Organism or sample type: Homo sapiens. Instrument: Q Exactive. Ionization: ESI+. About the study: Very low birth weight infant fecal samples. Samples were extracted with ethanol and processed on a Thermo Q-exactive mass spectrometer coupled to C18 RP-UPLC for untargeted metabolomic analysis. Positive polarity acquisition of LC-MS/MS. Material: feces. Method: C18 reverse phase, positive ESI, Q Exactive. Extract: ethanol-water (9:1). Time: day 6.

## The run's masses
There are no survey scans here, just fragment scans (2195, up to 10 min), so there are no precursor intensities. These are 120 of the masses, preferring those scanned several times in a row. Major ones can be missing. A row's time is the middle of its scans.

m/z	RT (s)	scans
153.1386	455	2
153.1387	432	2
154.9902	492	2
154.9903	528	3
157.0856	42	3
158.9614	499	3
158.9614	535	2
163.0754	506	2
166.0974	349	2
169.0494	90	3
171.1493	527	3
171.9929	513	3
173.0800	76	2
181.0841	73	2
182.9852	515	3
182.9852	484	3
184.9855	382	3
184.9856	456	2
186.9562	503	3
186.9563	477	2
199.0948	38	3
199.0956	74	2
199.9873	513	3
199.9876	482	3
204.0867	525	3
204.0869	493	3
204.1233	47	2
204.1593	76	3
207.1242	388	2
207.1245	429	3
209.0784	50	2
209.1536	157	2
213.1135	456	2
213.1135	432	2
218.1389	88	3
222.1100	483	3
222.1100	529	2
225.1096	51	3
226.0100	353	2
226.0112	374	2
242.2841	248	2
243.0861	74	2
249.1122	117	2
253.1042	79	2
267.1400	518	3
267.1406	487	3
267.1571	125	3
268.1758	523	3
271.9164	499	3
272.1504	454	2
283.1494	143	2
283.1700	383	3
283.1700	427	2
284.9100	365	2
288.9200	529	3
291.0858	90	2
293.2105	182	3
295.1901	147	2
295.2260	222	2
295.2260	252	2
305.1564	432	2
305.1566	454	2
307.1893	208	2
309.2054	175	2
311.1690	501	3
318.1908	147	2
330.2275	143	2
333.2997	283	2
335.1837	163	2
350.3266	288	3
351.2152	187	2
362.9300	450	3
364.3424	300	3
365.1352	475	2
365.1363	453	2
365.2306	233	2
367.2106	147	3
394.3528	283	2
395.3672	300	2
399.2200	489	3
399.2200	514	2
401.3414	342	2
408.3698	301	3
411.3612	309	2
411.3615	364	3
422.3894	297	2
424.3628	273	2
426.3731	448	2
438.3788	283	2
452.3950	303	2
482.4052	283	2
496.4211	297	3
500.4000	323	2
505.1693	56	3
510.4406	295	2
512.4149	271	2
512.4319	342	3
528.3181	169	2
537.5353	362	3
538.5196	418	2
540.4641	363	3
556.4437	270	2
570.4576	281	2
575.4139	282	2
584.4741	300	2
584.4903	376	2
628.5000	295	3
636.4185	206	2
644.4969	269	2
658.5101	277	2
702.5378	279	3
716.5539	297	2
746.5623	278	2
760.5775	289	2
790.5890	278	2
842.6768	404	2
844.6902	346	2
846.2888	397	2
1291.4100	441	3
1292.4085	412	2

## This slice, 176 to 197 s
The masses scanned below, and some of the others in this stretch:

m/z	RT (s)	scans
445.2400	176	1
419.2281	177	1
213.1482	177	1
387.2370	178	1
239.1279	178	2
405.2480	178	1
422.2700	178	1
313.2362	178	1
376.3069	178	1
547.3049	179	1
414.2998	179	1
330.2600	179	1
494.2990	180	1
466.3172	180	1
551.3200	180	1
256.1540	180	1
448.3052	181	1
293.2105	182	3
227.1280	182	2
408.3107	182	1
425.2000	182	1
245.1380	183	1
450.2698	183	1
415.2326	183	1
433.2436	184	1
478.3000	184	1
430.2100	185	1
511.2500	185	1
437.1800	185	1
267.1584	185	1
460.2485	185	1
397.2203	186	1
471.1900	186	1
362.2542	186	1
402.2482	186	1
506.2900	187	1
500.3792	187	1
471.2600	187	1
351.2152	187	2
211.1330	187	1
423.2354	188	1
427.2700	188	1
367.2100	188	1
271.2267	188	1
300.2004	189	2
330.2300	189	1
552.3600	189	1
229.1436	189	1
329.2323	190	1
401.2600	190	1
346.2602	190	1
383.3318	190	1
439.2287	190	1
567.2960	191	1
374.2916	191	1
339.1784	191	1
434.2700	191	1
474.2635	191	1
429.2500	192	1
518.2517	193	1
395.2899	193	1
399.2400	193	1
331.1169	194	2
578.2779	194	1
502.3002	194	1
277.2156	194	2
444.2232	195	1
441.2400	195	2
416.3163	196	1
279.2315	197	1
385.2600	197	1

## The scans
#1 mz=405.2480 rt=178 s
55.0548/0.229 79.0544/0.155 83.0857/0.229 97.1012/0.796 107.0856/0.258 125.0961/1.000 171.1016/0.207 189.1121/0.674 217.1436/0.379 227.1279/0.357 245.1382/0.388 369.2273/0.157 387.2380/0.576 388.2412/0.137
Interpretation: Best ion formula, uncertain: C20H37O8+.
Peak assignments:
55.0548: C4H7+
79.0544: C6H7+
83.0857: C6H11+
97.1012: C7H13+
107.0856: C8H11+
125.0961: C8H13O+
171.1016: C9H15O3+
189.1121: C9H17O4+
217.1436: C11H21O4+
227.1279: C12H19O4+
245.1382: C12H21O5+
369.2273: C20H33O6+ loss of 2 H2O
387.2380: C20H35O7+ loss of H2O

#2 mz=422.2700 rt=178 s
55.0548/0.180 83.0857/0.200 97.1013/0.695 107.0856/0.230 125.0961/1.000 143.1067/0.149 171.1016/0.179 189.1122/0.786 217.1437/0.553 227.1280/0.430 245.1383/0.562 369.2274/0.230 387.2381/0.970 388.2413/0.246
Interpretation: Low-mass fragments fit 107.0856 C8H11+, 97.1013 C7H13+, 83.0857 C6H11+, 55.0548 C4H7+. No confident formula. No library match.

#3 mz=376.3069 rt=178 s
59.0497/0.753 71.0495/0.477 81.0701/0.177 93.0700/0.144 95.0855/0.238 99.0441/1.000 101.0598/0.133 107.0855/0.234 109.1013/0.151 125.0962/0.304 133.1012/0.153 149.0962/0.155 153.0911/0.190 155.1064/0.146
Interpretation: Ion C20H42NO5+, likely [M+NH4]+ of C20H38O5; structure open. A better scan would help confirm this. (p = 0.75).
Peak assignments:
59.0497: C3H7O+
71.0495: C4H7O+
81.0701: C6H9+
93.0700: C7H9+
95.0855: C7H11+
99.0441: C5H7O2+
101.0598: C5H9O2+
107.0855: C8H11+
109.1013: C8H13+
125.0962: C8H13O+
133.1012: C10H13+
149.0962: C10H13O+
153.0911: C9H13O2+
155.1064: C9H15O2+

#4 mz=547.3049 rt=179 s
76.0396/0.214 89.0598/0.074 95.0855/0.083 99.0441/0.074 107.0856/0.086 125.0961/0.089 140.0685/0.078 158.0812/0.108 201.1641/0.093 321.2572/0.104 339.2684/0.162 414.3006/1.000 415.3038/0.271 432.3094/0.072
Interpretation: Best ion formula, uncertain: C26H47N2O8S+. (p = 0.69).
Peak assignments:
76.0396: C2H6NO2+
89.0598: C4H9O2+
95.0855: C7H11+
99.0441: C5H7O2+
107.0856: C8H11+
125.0961: C8H13O+
158.0812: C7H12NO3+
201.1641: C15H21+
339.2684: C24H35O+
Candidates for C26H43NO8S [M+NH4]+, with the chance of each:
CC(CCC(=O)NCC(=O)O)C1CCC2C3C(O)CC4CC(OS(=O)(=O)O)CCC4(C)C3CCC12C: 0.25
glycochenodeoxycholic acid 7-sulfate, CC(CCC(=O)NCC(=O)O)C1CCC2C3C(OS(=O)(=O)O)CC4CC(O)CCC4(C)C3CCC12C: 0.05
glycodeoxycholic acid 3-sulfate, CC(CCC(=O)NCC(=O)O)C1CCC2C3CCC4CC(OS(=O)(=O)O)CCC4(C)C3CC(O)C12C: 0.05
other: 0.65

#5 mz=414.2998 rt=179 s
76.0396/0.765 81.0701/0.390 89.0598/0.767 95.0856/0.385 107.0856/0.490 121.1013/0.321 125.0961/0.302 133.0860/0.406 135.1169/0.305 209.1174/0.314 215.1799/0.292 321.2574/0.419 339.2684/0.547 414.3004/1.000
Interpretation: Likely Glycoursodeoxycholic acid, CC(CCC(=O)NCC(=O)O)C1CCC2C3C(O)CC4CC(O)CCC4(C)C3CCC12C or a close isomer (C26H43NO5, [M+H-2H2O]+). (p = 0.78). Likely class: Steroids and steroid derivatives.
Peak assignments:
76.0396: C2H6NO2+
81.0701: C6H9+
95.0856: C7H11+
107.0856: C8H11+
121.1013: C9H13+
125.0961: C8H13O+
135.1169: C10H15+
209.1174: C12H17O3+
215.1799: C16H23+
321.2574: C24H33+ loss of C2H7NO3
339.2684: C24H35O+ loss of C2H5NO2
414.3004: C26H40NO3+ (precursor)
Candidates, with the chance of each:
Glycoursodeoxycholic acid, CC(CCC(=O)NCC(=O)O)C1CCC2C3C(O)CC4CC(O)CCC4(C)C3CCC12C as [M+H-2H2O]+: 0.08
CC(CCC(=O)NCC(=O)O)C1CCC2C3CC=C4CC(O)CCC4(C)C3CCC12C as [M+H-H2O]+: 0.07
Glycohyodeoxycholic acid, CC(CCC(=O)NCC(=O)O)C1CCC2C3CC(O)C4CC(O)CCC4(C)C3CCC12C as [M+H-2H2O]+: 0.04
other: 0.81

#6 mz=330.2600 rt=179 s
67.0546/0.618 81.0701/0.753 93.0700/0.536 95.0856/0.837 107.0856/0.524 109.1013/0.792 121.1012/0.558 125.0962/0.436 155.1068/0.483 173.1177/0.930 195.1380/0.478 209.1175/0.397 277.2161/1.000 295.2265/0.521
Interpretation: Low-mass fragments fit 121.1012 C9H13+, 109.1013 C8H13+, 107.0856 C8H11+, 95.0856 C7H11+, 93.0700 C7H9+, 81.0701 C6H9+, 67.0546 C5H7+. No confident formula. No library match.

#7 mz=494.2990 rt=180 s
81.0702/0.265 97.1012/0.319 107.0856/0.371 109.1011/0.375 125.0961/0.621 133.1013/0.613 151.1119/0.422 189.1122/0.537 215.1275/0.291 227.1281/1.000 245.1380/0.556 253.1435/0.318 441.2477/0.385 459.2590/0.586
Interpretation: Low-mass fragments fit 133.1013 C10H13+, 109.1011 C8H13+, 107.0856 C8H11+, 97.1012 C7H13+, 81.0702 C6H9+. No confident formula. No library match.

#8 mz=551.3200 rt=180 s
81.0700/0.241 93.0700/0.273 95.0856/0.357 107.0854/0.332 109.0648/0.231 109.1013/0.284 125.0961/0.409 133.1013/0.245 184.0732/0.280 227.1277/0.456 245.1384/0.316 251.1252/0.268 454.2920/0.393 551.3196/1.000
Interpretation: Low-mass fragments fit 133.1013 C10H13+, 109.1013 C8H13+, 107.0854 C8H11+, 95.0856 C7H11+, 93.0700 C7H9+, 81.0700 C6H9+. No confident formula. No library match.

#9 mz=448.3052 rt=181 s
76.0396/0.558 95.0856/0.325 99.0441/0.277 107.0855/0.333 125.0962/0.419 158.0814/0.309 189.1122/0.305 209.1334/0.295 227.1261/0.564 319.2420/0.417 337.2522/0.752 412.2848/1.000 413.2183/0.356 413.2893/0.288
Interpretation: [M+H-H2O]+ of C26H43NO6; a weak lead is glycocholic acid, CC(CCC(=O)NCC(=O)O)C1CCC2C3C(O)CC4CC(O)CCC4(C)C3CC(O)C12C or something close to it. (p = 0.69).
Peak assignments:
76.0396: C2H6NO2+
95.0856: C7H11+
99.0441: C5H7O2+
107.0855: C8H11+
125.0962: C8H13O+
158.0814: C7H12NO3+
189.1122: C9H17O4+
209.1334: C16H17+
319.2420: C24H31+
337.2522: C24H33O+
412.2848: C26H38NO3+ loss of 2 H2O
Candidates, with the chance of each:
glycocholic acid, CC(CCC(=O)NCC(=O)O)C1CCC2C3C(O)CC4CC(O)CCC4(C)C3CC(O)C12C as [M+H-H2O]+: 0.17
CC(CCC(=O)NCC(=O)O)C1CCC2C3C(O)C=C4CC(O)CCC4(C)C3CCC12C as [M+H]+: 0.03
other: 0.80

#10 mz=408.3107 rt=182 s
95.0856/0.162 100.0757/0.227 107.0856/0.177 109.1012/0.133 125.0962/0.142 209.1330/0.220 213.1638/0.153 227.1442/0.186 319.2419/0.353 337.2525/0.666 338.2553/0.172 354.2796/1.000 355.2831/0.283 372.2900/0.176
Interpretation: Ion C24H42NO4+, likely [M+H]+ of C24H41NO4; structure open. (p = 0.88).
Peak assignments:
95.0856: C7H11+
100.0757: C5H10NO+
107.0856: C8H11+
109.1012: C8H13+
125.0962: C8H13O+
209.1330: C16H17+
213.1638: C16H21+
319.2419: C24H31+
337.2525: C24H33O+
354.2796: C24H36NO+ loss of 3 H2O
372.2900: C24H38NO2+ loss of 2 H2O
Candidates for C24H41NO4 [M+H]+, with the chance of each:
CC(CCC(N)=O)C1CCC2C3C(O)CC4CC(O)CCC4(C)C3CC(O)C12C: 0.45
CC(CCC(=O)O)C1CCC2C3C(O)CC4CC(N)CCC4(C)C3CC(O)C12C: 0.05
other: 0.50

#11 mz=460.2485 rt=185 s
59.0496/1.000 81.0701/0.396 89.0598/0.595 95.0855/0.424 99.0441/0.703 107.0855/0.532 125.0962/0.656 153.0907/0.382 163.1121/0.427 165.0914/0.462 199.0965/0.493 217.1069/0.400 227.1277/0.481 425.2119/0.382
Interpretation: Neutral losses: H2O + NH3 to 425.2119. Low-mass fragments fit 107.0855 C8H11+, 95.0855 C7H11+, 89.0598 C4H9O2+, 81.0701 C6H9+, 59.0496 C3H7O+. Possible markers: 89.0598 (polyethylene glycol unit). No confident formula. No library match.

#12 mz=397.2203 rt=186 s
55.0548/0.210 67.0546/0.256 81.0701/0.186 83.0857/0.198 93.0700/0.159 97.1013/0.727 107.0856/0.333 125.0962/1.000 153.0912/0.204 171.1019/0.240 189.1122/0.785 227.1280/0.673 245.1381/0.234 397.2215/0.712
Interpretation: Best ion formula, uncertain: C21H33O7+. This spectrum alone may not be enough to confirm it. (p = 0.55).
Peak assignments:
55.0548: C4H7+
67.0546: C5H7+
81.0701: C6H9+
83.0857: C6H11+
93.0700: C7H9+
97.1013: C7H13+
107.0856: C8H11+
125.0962: C8H13O+
153.0912: C9H13O2+
171.1019: C9H15O3+
189.1122: C9H17O4+
227.1280: C12H19O4+
245.1381: C12H21O5+
397.2215: C21H33O7+ (precursor)

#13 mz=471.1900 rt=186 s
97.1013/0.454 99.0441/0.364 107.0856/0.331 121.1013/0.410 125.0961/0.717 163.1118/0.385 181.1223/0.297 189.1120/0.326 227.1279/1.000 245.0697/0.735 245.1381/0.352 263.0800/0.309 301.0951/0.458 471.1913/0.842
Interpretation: Low-mass fragments fit 121.1013 C9H13+, 107.0856 C8H11+, 97.1013 C7H13+. No confident formula. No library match.

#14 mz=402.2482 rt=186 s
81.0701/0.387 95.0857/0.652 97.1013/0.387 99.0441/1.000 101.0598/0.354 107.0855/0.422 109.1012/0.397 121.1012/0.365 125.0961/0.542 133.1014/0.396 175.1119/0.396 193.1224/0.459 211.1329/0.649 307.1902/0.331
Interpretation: Ion C20H36NO7+, likely [M+NH4]+ of C20H32O7; structure open. (p = 0.75).
Peak assignments:
81.0701: C6H9+
95.0857: C7H11+
97.1013: C7H13+
99.0441: C5H7O2+
101.0598: C5H9O2+
107.0855: C8H11+
109.1012: C8H13+
121.1012: C9H13+
125.0961: C8H13O+
133.1014: C10H13+
175.1119: C12H15O+
193.1224: C12H17O2+
211.1329: C12H19O3+
307.1902: C18H27O4+

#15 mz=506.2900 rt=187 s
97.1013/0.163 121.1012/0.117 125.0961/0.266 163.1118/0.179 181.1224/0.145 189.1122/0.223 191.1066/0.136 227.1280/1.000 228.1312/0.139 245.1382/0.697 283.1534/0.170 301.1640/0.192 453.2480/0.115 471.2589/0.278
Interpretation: Low-mass fragments fit 121.1012 C9H13+, 97.1013 C7H13+. Ranked ion formulas (unconfirmed): C28H44NO5S+, score 0.08. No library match.

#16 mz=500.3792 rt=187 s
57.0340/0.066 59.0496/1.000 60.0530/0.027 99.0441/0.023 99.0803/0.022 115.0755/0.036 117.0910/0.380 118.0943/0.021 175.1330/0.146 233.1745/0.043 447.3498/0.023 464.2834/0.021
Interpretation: [M+NH4]+ of C24H50O9, probably PPG (8), CC(O)COC(C)COC(C)COC(C)COC(C)COC(C)COC(C)COC(C)CO. (p = 0.71). Likely class: Organooxygen compounds.
Peak assignments:
57.0340: C3H5O+
59.0496: C3H7O+
117.0910: C6H13O2+
175.1330: C9H19O3+
233.1745: C12H25O4+
Candidates for C24H50O9 [M+NH4]+, with the chance of each:
PPG (8), CC(O)COC(C)COC(C)COC(C)COC(C)COC(C)COC(C)COC(C)CO: 0.71
CC(O)COC(C)COC(C)COC(C)COCC(C)OCC(C)OCC(C)OCC(C)O: 0.06
other: 0.23

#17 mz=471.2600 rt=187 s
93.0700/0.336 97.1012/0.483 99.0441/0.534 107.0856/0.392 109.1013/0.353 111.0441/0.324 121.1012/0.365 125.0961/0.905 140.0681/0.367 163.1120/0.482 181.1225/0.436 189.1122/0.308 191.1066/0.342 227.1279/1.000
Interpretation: Best ion formula, uncertain: C24H39O9+. (p = 0.88).
Peak assignments:
93.0700: C7H9+
97.1012: C7H13+
99.0441: C5H7O2+
107.0856: C8H11+
109.1013: C8H13+
111.0441: C6H7O2+
121.1012: C9H13+
125.0961: C8H13O+
163.1120: C11H15O+
181.1225: C11H17O2+
189.1122: C9H17O4+
191.1066: C12H15O2+
227.1279: C12H19O4+

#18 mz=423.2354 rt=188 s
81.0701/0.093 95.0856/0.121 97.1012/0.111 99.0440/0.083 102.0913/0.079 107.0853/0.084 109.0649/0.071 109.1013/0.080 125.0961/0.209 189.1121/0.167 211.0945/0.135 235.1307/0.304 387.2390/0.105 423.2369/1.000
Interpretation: Ion C21H36NaO7+, likely [M+Na]+ of C21H36O7; structure open. (p = 0.88).
Peak assignments:
81.0701: C6H9+
95.0856: C7H11+
97.1012: C7H13+
99.0440: C5H7O2+
107.0853: C8H11+
109.0649: C7H9O+
109.1013: C8H13+
125.0961: C8H13O+
189.1121: C9H17O4+
211.0945: C9H16NaO4+
235.1307: C12H20NaO3+
387.2390: C20H35O7+ loss of CHNa
423.2369: C21H36NaO7+ (precursor)

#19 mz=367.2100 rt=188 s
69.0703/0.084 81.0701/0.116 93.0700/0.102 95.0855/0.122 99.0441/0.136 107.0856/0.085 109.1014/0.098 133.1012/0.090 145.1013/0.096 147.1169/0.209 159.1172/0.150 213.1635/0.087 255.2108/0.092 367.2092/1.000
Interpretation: Ion C20H31O6+, likely [M+H]+ of C20H30O6; structure open. A better scan would help confirm this. (p = 0.75).
Peak assignments:
69.0703: C5H9+
81.0701: C6H9+
93.0700: C7H9+
95.0855: C7H11+
99.0441: C5H7O2+
107.0856: C8H11+
109.1014: C8H13+
133.1012: C10H13+
145.1013: C11H13+
147.1169: C11H15+
159.1172: C12H15+
213.1635: C16H21+
255.2108: C19H27+
367.2092: C20H31O6+ (precursor)

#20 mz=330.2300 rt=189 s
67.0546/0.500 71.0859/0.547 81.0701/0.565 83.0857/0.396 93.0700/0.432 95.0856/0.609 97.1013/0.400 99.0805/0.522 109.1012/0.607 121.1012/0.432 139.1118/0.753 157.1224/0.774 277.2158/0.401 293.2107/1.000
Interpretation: Best ion formula, uncertain: C17H32NO5+. This ion alone may not settle the call. (p = 0.64).
Peak assignments:
67.0546: C5H7+
71.0859: C5H11+
81.0701: C6H9+
83.0857: C6H11+
93.0700: C7H9+
95.0856: C7H11+
97.1013: C7H13+
99.0805: C6H11O+
109.1012: C8H13+
121.1012: C9H13+
139.1118: C9H15O+
157.1224: C9H17O2+

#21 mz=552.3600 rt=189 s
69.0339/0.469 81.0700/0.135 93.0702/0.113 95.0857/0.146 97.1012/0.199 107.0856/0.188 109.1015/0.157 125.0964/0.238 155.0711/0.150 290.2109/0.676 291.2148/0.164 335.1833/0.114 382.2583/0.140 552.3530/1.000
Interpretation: Low-mass fragments fit 155.0711 C8H11O3+, 109.1015 C8H13+, 107.0856 C8H11+, 97.1012 C7H13+, 95.0857 C7H11+, 93.0702 C7H9+, 81.0700 C6H9+. No confident formula. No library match.

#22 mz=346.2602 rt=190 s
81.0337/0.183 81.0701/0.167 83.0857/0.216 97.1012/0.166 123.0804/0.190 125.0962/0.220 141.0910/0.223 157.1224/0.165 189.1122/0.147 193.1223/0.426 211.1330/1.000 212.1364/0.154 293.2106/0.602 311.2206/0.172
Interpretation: Ion C18H36NO5+, likely [M+NH4]+ of C18H32O5; structure open. (p = 0.98).
Peak assignments:
81.0337: C5H5O+
81.0701: C6H9+
83.0857: C6H11+
97.1012: C7H13+
123.0804: C8H11O+
125.0962: C8H13O+
141.0910: C8H13O2+
157.1224: C9H17O2+
189.1122: C9H17O4+
293.2106: C18H29O3+ loss of 2 H2O + NH3
311.2206: C18H31O4+ loss of H2O + NH3

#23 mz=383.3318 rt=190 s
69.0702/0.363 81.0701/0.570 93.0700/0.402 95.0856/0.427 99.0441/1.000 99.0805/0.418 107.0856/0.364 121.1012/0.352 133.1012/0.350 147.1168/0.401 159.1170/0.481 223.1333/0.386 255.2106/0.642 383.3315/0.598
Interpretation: Best ion formula, uncertain: C27H43O+. (p = 0.77).
Peak assignments:
69.0702: C5H9+
81.0701: C6H9+
93.0700: C7H9+
95.0856: C7H11+
99.0805: C6H11O+
107.0856: C8H11+
121.1012: C9H13+
133.1012: C10H13+
147.1168: C11H15+
159.1170: C12H15+
255.2106: C19H27+
383.3315: C27H43O+ (precursor)

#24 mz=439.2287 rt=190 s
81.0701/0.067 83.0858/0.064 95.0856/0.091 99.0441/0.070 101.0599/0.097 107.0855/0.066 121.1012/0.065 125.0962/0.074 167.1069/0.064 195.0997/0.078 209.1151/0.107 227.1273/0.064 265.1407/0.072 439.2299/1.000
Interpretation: Ion C21H36NaO8+, likely [M+Na]+ of C21H36O8; structure open. A better scan would help confirm this. (p = 0.79).
Peak assignments:
81.0701: C6H9+
83.0858: C6H11+
95.0856: C7H11+
99.0441: C5H7O2+
101.0599: C5H9O2+
107.0855: C8H11+
121.1012: C9H13+
125.0962: C8H13O+
167.1069: C10H15O2+
195.0997: C9H16NaO3+
209.1151: C10H18NaO3+
227.1273: C12H19O4+
265.1407: C13H22NaO4+
439.2299: C21H36NaO8+ (precursor)

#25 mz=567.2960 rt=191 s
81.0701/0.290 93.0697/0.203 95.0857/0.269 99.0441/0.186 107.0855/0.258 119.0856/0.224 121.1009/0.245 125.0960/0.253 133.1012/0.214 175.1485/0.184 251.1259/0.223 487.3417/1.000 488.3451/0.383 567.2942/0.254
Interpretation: Neutral losses: SO3 to 487.3417. Low-mass fragments fit 133.1012 C10H13+, 121.1009 C9H13+, 119.0856 C9H11+, 107.0855 C8H11+, 95.0857 C7H11+, 93.0697 C7H9+, 81.0701 C6H9+. No confident formula. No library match.

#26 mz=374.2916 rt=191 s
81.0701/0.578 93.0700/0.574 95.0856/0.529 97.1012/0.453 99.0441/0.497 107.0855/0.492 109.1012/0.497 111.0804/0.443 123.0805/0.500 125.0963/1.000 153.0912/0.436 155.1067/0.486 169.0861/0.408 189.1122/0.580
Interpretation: Best ion formula, uncertain: C20H40NO5+. This ion alone may not settle the call. (p = 0.62).
Peak assignments:
81.0701: C6H9+
93.0700: C7H9+
95.0856: C7H11+
97.1012: C7H13+
99.0441: C5H7O2+
107.0855: C8H11+
109.1012: C8H13+
111.0804: C7H11O+
123.0805: C8H11O+
125.0963: C8H13O+
153.0912: C9H13O2+
155.1067: C9H15O2+
169.0861: C9H13O3+
189.1122: C9H17O4+

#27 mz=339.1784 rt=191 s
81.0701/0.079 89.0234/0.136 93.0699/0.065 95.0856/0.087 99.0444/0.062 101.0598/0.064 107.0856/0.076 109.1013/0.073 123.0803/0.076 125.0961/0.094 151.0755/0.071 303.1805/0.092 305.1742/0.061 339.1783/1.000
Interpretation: Ion C16H28NaO6+, likely [M+Na]+ of C16H28O6; structure open. This ion alone may not settle the call. (p = 0.86).
Peak assignments:
81.0701: C6H9+
89.0234: C3H5O3+
93.0699: C7H9+
95.0856: C7H11+
99.0444: C5H7O2+
101.0598: C5H9O2+
107.0856: C8H11+
109.1013: C8H13+
123.0803: C8H11O+
125.0961: C8H13O+
151.0755: C9H11O2+
303.1805: C15H27O6+ loss of CHNa
339.1783: C16H28NaO6+ (precursor)

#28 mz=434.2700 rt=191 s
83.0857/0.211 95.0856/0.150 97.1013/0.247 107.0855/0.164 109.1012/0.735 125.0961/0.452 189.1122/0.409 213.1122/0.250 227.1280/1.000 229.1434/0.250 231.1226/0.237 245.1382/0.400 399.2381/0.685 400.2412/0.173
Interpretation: Elutes with scan 24, and the two masses fit one molecule, C21H36O8, as [M+Na]+ there and [M+NH4]+ here. Going by this scan only: Low-mass fragments fit 109.1012 C8H13+, 107.0855 C8H11+, 97.1013 C7H13+, 95.0856 C7H11+, 83.0857 C6H11+. No confident formula. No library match.

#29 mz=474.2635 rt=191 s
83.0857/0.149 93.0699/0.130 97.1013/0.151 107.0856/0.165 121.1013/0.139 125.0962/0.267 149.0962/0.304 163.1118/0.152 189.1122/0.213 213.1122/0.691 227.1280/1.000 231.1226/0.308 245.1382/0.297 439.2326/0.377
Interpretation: Low-mass fragments fit 121.1013 C9H13+, 107.0856 C8H11+, 97.1013 C7H13+, 93.0699 C7H9+, 83.0857 C6H11+. No confident formula. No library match.

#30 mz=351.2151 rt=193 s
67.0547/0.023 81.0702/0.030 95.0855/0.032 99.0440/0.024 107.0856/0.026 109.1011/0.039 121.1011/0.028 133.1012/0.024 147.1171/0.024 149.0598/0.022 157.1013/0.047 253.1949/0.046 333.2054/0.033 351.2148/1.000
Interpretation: Appears at about the same time as scan 22, and together they fit one molecule, C18H32O5, as [M+NH4]+ there and [M+Na]+ here. Going by this scan only: Composition C20H31O5+; not identified further. A better scan would help confirm this. (p = 0.90).
Peak assignments:
67.0547: C5H7+
81.0702: C6H9+
95.0855: C7H11+
99.0440: C5H7O2+
107.0856: C8H11+
109.1011: C8H13+
121.1011: C9H13+
133.1012: C10H13+
147.1171: C11H15+
149.0598: C9H9O2+
157.1013: C12H13+
253.1949: C19H25+
333.2054: C20H29O4+ loss of H2O
351.2148: C20H31O5+ (precursor)

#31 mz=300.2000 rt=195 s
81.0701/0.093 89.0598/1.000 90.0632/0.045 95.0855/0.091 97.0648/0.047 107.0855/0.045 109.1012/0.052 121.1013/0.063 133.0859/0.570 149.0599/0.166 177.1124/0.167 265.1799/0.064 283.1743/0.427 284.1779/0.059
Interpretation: [M+NH4]+ of C12H26O7, probably Hexaethylene glycol, OCCOCCOCCOCCOCCOCCO. (p = 0.88).
Peak assignments:
81.0701: C6H9+
89.0598: C4H9O2+ from *CCOCCO
95.0855: C7H11+
97.0648: C6H9O+
107.0855: C8H11+
109.1012: C8H13+
121.1013: C9H13+
133.0859: C6H13O3+ from *CCOCCOCCO
149.0599: C9H9O2+
283.1743: C12H27O7+ loss of NH3
Candidates for C12H26O7 [M+NH4]+, with the chance of each:
Hexaethylene glycol, OCCOCCOCCOCCOCCOCCO: 0.88
other: 0.12

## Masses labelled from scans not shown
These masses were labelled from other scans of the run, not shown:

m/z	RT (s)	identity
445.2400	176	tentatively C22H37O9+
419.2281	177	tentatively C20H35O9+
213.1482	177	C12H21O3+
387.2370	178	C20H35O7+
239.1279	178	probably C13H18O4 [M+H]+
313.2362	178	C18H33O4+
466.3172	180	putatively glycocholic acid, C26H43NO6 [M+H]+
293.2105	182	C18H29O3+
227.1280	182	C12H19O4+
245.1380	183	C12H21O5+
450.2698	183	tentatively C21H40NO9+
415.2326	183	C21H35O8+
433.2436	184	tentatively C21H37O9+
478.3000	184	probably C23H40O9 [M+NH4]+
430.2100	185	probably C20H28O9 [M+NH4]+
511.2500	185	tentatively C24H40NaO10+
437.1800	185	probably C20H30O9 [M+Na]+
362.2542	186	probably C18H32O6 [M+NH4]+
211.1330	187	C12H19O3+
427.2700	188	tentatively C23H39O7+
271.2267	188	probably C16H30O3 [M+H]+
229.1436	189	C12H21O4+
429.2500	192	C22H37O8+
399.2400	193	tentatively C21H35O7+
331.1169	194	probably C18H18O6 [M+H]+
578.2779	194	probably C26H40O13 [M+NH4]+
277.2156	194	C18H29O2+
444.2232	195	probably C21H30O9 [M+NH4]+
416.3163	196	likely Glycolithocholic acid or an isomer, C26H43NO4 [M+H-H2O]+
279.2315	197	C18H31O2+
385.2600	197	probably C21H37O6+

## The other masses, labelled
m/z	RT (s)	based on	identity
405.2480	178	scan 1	tentatively C20H37O8+
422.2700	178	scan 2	not assigned
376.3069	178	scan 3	probably C20H38O5 [M+NH4]+
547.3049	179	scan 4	tentatively C26H47N2O8S+
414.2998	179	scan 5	likely Glycoursodeoxycholic acid or an isomer, C26H43NO5 [M+H-2H2O]+
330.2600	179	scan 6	not assigned
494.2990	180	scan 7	not assigned
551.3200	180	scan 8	not assigned
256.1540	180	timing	probably [M+NH4]+ of the molecule that gives 239.1279 (C13H18O4)
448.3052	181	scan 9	tentatively glycocholic acid or an isomer, C26H43NO6 [M+H-H2O]+
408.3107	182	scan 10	probably C24H41NO4 [M+H]+
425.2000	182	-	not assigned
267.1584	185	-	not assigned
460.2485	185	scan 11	not assigned
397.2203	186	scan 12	tentatively C21H33O7+
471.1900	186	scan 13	not assigned
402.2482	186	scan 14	probably C20H32O7 [M+NH4]+
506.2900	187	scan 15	not assigned
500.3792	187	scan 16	likely PPG (8), C24H50O9 [M+NH4]+, usually a lab contaminant
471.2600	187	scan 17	tentatively C24H39O9+
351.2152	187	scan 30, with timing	probably C20H31O5+, though it may just be [M+Na]+ of the molecule that gives 346.2602 (C18H32O5)
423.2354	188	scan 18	probably C21H36O7 [M+Na]+
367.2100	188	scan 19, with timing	probably C20H30O6 [M+H]+, though it may just be [M+Na]+ of the molecule that gives 362.2542 (C18H32O6)
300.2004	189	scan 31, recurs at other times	likely Hexaethylene glycol, C12H26O7 [M+NH4]+, usually a lab contaminant (perhaps background, or a peak's tail)
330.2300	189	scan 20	tentatively C17H32NO5+
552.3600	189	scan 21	not assigned
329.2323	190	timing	probably [M+H]+ of the molecule that gives 346.2602 (C18H32O5)
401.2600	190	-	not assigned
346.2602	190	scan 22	probably C18H32O5 [M+NH4]+
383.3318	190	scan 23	tentatively C27H43O+
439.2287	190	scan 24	probably C21H36O8 [M+Na]+
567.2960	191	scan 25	not assigned
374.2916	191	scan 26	tentatively C20H40NO5+
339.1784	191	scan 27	probably C16H28O6 [M+Na]+
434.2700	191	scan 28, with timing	probably [M+NH4]+ of the molecule that gives 439.2287 (C21H36O8)
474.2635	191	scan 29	not assigned
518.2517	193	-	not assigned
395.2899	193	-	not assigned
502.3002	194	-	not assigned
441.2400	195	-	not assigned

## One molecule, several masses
- At 178 s, 2 masses probably come from one molecule, C13H18O4: 239.1279 [M+H]+ and 256.1540 [M+NH4]+.
- At 190 s, 2 masses probably come from one molecule, C18H32O5: 346.2602 [M+NH4]+ and 329.2323 [M+H]+.
- At 190 s, 2 masses probably come from one molecule, C21H36O8: 439.2287 [M+Na]+ and 434.2700 [M+NH4]+.